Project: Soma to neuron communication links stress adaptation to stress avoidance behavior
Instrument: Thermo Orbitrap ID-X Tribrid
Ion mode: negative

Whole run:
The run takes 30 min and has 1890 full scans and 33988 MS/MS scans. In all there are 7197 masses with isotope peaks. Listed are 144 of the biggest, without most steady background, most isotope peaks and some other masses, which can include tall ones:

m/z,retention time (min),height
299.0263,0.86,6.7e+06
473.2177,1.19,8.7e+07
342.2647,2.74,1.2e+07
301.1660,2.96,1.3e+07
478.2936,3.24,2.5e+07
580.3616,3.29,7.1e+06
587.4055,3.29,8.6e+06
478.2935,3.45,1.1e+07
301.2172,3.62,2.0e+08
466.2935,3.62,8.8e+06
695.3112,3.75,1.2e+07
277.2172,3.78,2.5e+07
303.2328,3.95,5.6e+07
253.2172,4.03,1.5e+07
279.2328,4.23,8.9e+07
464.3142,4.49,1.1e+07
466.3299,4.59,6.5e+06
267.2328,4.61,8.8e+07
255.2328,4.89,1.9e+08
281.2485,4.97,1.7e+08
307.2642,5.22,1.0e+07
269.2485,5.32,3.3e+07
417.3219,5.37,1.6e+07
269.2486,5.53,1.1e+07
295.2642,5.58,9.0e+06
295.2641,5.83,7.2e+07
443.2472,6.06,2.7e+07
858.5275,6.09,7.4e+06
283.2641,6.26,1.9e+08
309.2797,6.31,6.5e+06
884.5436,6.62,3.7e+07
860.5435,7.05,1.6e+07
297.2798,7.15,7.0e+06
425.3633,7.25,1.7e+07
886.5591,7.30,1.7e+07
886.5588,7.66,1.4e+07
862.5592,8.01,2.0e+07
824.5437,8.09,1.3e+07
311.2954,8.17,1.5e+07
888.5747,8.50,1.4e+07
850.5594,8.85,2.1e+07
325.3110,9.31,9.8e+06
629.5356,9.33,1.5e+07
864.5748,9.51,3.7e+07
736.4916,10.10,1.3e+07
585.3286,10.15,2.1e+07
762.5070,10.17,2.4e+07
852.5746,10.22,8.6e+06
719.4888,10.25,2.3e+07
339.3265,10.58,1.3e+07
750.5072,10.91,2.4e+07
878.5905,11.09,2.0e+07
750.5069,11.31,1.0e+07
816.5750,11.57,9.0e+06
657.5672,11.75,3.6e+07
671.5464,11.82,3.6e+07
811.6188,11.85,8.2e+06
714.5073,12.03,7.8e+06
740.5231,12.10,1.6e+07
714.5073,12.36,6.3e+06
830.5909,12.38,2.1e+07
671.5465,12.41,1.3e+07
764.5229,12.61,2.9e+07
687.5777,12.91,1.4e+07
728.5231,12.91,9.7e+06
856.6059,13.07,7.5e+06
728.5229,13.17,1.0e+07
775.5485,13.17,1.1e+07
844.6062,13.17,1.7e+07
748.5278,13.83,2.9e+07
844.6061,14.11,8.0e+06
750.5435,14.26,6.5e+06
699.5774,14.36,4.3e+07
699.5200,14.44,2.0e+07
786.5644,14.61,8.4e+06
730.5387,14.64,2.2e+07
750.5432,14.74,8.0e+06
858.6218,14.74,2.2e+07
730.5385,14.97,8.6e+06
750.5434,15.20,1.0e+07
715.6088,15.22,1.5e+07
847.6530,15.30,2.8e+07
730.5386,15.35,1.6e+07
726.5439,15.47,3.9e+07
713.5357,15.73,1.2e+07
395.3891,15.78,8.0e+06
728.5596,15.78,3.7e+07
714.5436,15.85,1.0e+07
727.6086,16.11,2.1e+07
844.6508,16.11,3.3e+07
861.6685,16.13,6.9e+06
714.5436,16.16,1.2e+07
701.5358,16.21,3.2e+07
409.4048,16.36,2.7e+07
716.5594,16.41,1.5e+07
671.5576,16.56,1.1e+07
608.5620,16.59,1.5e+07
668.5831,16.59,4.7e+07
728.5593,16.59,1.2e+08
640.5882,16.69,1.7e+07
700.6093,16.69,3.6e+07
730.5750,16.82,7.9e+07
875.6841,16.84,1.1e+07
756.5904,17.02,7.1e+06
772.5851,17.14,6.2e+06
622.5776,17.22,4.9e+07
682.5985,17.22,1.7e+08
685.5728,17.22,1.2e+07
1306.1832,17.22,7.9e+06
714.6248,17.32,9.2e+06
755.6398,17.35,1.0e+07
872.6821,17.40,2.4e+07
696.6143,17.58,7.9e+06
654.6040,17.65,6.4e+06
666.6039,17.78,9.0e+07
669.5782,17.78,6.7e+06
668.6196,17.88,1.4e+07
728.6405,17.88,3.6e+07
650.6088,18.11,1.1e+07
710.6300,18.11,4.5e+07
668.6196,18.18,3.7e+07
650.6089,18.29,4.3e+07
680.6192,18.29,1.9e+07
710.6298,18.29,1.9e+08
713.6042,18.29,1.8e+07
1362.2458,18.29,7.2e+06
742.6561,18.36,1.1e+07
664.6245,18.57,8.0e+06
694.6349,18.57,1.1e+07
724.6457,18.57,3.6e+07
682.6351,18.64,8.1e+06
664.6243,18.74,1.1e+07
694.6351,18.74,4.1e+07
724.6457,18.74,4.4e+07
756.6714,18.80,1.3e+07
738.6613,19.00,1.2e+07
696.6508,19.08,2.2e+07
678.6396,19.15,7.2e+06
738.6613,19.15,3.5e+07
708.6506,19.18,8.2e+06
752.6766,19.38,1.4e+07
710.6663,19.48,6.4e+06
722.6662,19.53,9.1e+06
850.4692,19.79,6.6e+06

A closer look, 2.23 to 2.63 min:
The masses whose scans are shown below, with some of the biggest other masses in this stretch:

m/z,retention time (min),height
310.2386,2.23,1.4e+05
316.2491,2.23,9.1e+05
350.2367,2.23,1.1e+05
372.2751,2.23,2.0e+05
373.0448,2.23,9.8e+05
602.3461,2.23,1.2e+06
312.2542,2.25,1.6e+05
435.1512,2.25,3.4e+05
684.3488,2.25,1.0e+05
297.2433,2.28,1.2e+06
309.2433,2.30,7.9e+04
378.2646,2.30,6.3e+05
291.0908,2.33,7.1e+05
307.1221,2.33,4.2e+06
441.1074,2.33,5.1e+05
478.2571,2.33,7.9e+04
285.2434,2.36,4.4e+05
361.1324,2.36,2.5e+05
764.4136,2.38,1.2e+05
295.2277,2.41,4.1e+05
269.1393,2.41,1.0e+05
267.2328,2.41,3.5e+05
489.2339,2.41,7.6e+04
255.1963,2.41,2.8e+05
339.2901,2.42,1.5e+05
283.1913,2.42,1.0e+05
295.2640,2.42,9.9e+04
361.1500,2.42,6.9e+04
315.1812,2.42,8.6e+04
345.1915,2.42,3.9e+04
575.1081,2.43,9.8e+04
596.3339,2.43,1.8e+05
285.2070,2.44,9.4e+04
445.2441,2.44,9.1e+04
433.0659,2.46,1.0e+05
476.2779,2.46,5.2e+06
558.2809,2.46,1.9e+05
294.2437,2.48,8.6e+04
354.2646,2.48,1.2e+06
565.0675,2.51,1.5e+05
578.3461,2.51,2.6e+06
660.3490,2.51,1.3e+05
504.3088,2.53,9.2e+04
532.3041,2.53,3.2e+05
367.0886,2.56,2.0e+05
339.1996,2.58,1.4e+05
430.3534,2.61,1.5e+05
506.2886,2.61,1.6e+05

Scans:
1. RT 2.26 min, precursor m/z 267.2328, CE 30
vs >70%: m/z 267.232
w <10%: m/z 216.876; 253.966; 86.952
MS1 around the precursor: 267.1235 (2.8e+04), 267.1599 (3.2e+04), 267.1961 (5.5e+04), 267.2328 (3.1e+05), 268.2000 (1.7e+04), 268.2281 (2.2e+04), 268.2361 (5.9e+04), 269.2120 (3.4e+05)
Best ion formula, uncertain: C17H31O2-. A better scan would help confirm this.

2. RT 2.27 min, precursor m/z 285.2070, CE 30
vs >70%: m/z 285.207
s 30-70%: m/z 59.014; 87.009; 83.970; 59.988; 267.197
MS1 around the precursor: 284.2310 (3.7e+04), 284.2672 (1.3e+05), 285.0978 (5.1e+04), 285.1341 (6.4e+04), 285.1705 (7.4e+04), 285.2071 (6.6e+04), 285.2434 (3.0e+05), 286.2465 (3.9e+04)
Composition C16H29O4-; not identified further. (p = 0.99).
Assigned peaks: 285.207 C16H29O4- precursor; 267.197 C16H27O3- (loss of H2O); 87.009 C3H3O3- (loss of C13H26O); 59.014 C2H3O2-

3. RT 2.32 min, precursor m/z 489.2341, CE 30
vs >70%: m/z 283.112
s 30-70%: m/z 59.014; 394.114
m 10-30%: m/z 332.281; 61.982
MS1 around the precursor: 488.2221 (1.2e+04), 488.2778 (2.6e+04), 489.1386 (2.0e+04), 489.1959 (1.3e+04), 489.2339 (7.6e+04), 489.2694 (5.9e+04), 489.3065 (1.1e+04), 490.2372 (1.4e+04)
Best ion formula, uncertain: C23H37O11-. A better scan would help confirm this. Some main peaks are unassigned, so the spectrum may be mixed. The spectrum may be mixed.

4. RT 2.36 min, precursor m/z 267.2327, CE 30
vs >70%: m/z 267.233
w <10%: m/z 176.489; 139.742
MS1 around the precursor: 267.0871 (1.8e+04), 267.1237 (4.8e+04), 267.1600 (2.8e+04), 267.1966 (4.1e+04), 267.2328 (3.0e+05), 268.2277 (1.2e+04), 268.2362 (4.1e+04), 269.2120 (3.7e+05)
Composition C17H31O2-; not identified further. A better scan would help confirm this.

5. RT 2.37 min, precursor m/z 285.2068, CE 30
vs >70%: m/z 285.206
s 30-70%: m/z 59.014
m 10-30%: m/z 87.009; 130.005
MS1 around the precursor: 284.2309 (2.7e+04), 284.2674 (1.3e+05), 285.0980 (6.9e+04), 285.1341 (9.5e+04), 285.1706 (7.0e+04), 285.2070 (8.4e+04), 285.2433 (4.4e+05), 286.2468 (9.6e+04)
Likely formula C16H30O4 ([M-H]-, ion C16H29O4-). (p = 0.74) The spectrum may be mixed.
Assigned peaks: 285.206 C16H29O4- precursor; 87.009 C3H3O3- (loss of C13H26O); 59.014 C2H3O2-

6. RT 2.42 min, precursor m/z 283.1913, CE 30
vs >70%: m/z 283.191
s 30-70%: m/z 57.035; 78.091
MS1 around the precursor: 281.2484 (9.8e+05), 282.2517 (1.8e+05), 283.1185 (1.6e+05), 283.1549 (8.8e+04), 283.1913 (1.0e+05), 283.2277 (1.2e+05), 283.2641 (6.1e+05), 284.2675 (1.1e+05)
Best ion formula, uncertain: C16H27O4-. A better scan would help confirm this. (p = 0.89) The spectrum may be mixed.
Assigned peaks: 283.191 C16H27O4- precursor; 57.035 C3H5O-

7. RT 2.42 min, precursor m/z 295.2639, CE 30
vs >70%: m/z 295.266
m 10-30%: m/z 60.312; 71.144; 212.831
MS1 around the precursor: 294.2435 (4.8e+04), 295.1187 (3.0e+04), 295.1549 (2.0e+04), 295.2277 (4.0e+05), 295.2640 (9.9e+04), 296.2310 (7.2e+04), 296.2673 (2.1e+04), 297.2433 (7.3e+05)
Composition C19H35O2-; not identified further. A better scan would help confirm this. The spectrum may be mixed.

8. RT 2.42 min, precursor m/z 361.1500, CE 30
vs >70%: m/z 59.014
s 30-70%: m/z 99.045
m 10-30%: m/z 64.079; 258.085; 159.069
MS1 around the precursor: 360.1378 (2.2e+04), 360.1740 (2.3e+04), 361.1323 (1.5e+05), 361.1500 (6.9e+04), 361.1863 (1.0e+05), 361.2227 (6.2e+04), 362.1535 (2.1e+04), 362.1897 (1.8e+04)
Best ion formula, uncertain: C16H25O9-. (p = 0.64) The spectrum may be mixed.
Assigned peaks: 99.045 C5H7O2-; 59.014 C2H3O2-

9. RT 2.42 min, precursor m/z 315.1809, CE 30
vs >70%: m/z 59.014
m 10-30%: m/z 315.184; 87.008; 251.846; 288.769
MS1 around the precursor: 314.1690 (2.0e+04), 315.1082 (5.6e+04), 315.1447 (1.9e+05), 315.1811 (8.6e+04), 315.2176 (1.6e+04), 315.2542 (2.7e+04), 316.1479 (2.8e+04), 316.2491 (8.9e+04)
Composition C16H27O6-; not identified further. (p = 0.97).
Assigned peaks: 315.184 C16H27O6- precursor; 87.008 C3H3O3-; 59.014 C2H3O2-

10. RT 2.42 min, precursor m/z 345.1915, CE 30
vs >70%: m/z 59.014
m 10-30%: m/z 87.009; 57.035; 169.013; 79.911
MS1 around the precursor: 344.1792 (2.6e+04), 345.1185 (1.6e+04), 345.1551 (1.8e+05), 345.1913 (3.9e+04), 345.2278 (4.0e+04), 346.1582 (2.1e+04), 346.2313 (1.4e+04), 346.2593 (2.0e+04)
Best ion formula, uncertain: C17H29O7-. (p = 0.78) The spectrum may be mixed.
Assigned peaks: 87.009 C3H3O3-; 59.014 C2H3O2-; 57.035 C3H5O-

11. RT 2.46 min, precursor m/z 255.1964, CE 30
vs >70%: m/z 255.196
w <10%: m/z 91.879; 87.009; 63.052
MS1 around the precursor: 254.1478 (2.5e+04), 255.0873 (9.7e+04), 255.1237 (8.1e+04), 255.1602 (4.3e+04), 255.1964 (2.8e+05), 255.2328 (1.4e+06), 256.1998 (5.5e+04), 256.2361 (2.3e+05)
Best ion formula, uncertain: C15H27O3-. The spectrum may be mixed.

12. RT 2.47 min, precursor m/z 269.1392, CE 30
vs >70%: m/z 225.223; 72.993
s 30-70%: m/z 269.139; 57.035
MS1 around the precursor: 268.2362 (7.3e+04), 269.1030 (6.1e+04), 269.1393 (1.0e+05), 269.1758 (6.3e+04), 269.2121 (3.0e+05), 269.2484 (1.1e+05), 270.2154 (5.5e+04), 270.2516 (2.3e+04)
Best ion formula, uncertain: C14H21O5-. A better scan would help confirm this. (p = 0.72) The spectrum may be mixed.
Assigned peaks: 269.139 C14H21O5- precursor; 72.993 C2HO3- (loss of C12H20O2); 57.035 C3H5O-

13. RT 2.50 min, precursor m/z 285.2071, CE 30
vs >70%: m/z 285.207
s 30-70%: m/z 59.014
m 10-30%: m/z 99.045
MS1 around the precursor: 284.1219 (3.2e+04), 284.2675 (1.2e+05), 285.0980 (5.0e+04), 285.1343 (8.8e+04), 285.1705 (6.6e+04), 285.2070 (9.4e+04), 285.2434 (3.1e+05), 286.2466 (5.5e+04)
Composition C16H29O4-; not identified further. (p = 0.98).
Assigned peaks: 285.207 C16H29O4- precursor; 99.045 C5H7O2- (loss of C11H22O2); 59.014 C2H3O2-

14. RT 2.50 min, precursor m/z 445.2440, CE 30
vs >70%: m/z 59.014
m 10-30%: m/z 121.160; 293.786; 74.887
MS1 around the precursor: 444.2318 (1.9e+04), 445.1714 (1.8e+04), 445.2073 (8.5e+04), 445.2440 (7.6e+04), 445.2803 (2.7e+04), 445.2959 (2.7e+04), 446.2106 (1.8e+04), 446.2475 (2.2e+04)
Best ion formula, uncertain: C22H37O9-. A better scan would help confirm this. (p = 0.74) The spectrum may be mixed.
Assigned peaks: 59.014 C2H3O2-

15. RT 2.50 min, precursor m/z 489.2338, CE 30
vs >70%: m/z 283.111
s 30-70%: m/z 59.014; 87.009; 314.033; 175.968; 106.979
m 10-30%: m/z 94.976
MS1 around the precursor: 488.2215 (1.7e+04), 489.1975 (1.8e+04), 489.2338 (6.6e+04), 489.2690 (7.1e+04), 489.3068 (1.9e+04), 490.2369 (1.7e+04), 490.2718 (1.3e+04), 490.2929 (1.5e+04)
Best ion formula, uncertain: C23H37O11-. This ion alone may not settle the call. Some main peaks are unassigned, so the spectrum may be mixed. The spectrum may be mixed.

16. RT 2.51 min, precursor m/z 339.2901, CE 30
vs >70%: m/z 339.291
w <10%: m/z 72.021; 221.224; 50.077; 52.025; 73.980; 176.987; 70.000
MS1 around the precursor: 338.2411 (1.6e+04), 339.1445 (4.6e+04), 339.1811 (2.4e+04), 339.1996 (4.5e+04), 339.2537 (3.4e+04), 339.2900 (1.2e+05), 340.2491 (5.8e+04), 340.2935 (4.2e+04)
Best ion formula, uncertain: C21H39O3-. The spectrum may be mixed.

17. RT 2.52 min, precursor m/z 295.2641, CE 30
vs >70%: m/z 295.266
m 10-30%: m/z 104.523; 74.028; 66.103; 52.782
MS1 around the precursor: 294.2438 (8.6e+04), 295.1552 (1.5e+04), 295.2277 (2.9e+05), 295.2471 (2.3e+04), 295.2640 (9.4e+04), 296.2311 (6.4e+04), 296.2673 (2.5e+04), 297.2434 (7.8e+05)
Composition C19H35O2-; not identified further. A better scan would help confirm this. The spectrum may be mixed.

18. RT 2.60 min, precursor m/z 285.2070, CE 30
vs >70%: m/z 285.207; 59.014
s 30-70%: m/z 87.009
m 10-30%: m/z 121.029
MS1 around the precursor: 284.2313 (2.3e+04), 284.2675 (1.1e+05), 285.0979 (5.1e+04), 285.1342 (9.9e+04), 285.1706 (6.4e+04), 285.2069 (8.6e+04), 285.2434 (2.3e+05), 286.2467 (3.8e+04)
Composition C16H29O4-; not identified further. (p = 1.00).
Assigned peaks: 285.207 C16H29O4- precursor; 121.029 C7H5O2-; 87.009 C3H3O3- (loss of C13H26O); 59.014 C2H3O2-

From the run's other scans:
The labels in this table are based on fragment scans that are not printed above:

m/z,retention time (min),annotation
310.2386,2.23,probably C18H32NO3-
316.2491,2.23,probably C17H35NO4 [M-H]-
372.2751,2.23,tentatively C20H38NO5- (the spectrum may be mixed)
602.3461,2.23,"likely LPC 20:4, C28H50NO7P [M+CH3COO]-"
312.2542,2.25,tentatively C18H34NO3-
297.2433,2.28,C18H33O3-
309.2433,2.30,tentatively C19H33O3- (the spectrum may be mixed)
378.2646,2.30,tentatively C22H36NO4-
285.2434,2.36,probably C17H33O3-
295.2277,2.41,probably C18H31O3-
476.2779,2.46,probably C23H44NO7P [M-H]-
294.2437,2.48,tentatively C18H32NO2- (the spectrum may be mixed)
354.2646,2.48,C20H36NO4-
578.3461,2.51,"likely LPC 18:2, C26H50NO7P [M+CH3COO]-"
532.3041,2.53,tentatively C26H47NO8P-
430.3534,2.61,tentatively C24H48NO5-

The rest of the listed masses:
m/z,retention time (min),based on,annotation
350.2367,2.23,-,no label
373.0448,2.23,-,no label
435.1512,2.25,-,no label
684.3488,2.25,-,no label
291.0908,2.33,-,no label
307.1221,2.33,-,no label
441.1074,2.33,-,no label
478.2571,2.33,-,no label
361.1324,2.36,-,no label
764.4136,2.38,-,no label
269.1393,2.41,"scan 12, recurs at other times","tentatively C14H21O5- (the spectrum may be mixed) (perhaps background, or a peak's tail)"
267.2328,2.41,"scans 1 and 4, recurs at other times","tentatively C17H31O2- (perhaps background, or a peak's tail)"
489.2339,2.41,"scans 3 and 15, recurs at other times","tentatively C23H37O11- (the spectrum may be mixed) (perhaps background, or a peak's tail)"
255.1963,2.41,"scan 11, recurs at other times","tentatively C15H27O3- (the spectrum may be mixed) (perhaps background, or a peak's tail)"
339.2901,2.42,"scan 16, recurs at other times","tentatively C21H39O3- (the spectrum may be mixed) (perhaps background, or a peak's tail)"
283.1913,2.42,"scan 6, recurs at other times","tentatively C16H27O4- (the spectrum may be mixed) (perhaps background, or a peak's tail)"
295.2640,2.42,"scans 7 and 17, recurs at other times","probably C19H35O2- (the spectrum may be mixed) (perhaps background, or a peak's tail)"
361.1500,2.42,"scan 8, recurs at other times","tentatively C16H25O9- (the spectrum may be mixed) (perhaps background, or a peak's tail)"
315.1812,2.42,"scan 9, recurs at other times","C16H27O6- (perhaps background, or a peak's tail)"
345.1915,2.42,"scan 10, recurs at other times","tentatively C17H29O7- (the spectrum may be mixed) (perhaps background, or a peak's tail)"
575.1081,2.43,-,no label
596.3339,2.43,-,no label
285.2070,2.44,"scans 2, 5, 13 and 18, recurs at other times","probably C16H30O4 [M-H]- (the spectrum may be mixed) (perhaps background, or a peak's tail)"
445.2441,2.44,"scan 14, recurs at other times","tentatively C22H37O9- (the spectrum may be mixed) (perhaps background, or a peak's tail)"
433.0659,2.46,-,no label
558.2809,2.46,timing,probably [M-H+CH3COONa]- of the molecule that gives 476.2779 (C23H44NO7P)
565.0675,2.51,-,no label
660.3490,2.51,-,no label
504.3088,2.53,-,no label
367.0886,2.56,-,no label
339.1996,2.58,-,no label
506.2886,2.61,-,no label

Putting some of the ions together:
- At 2.46 min, 2 masses probably come from one molecule, C23H44NO7P: 476.2779 [M-H]- and 558.2809 [M-H+CH3COONa]-.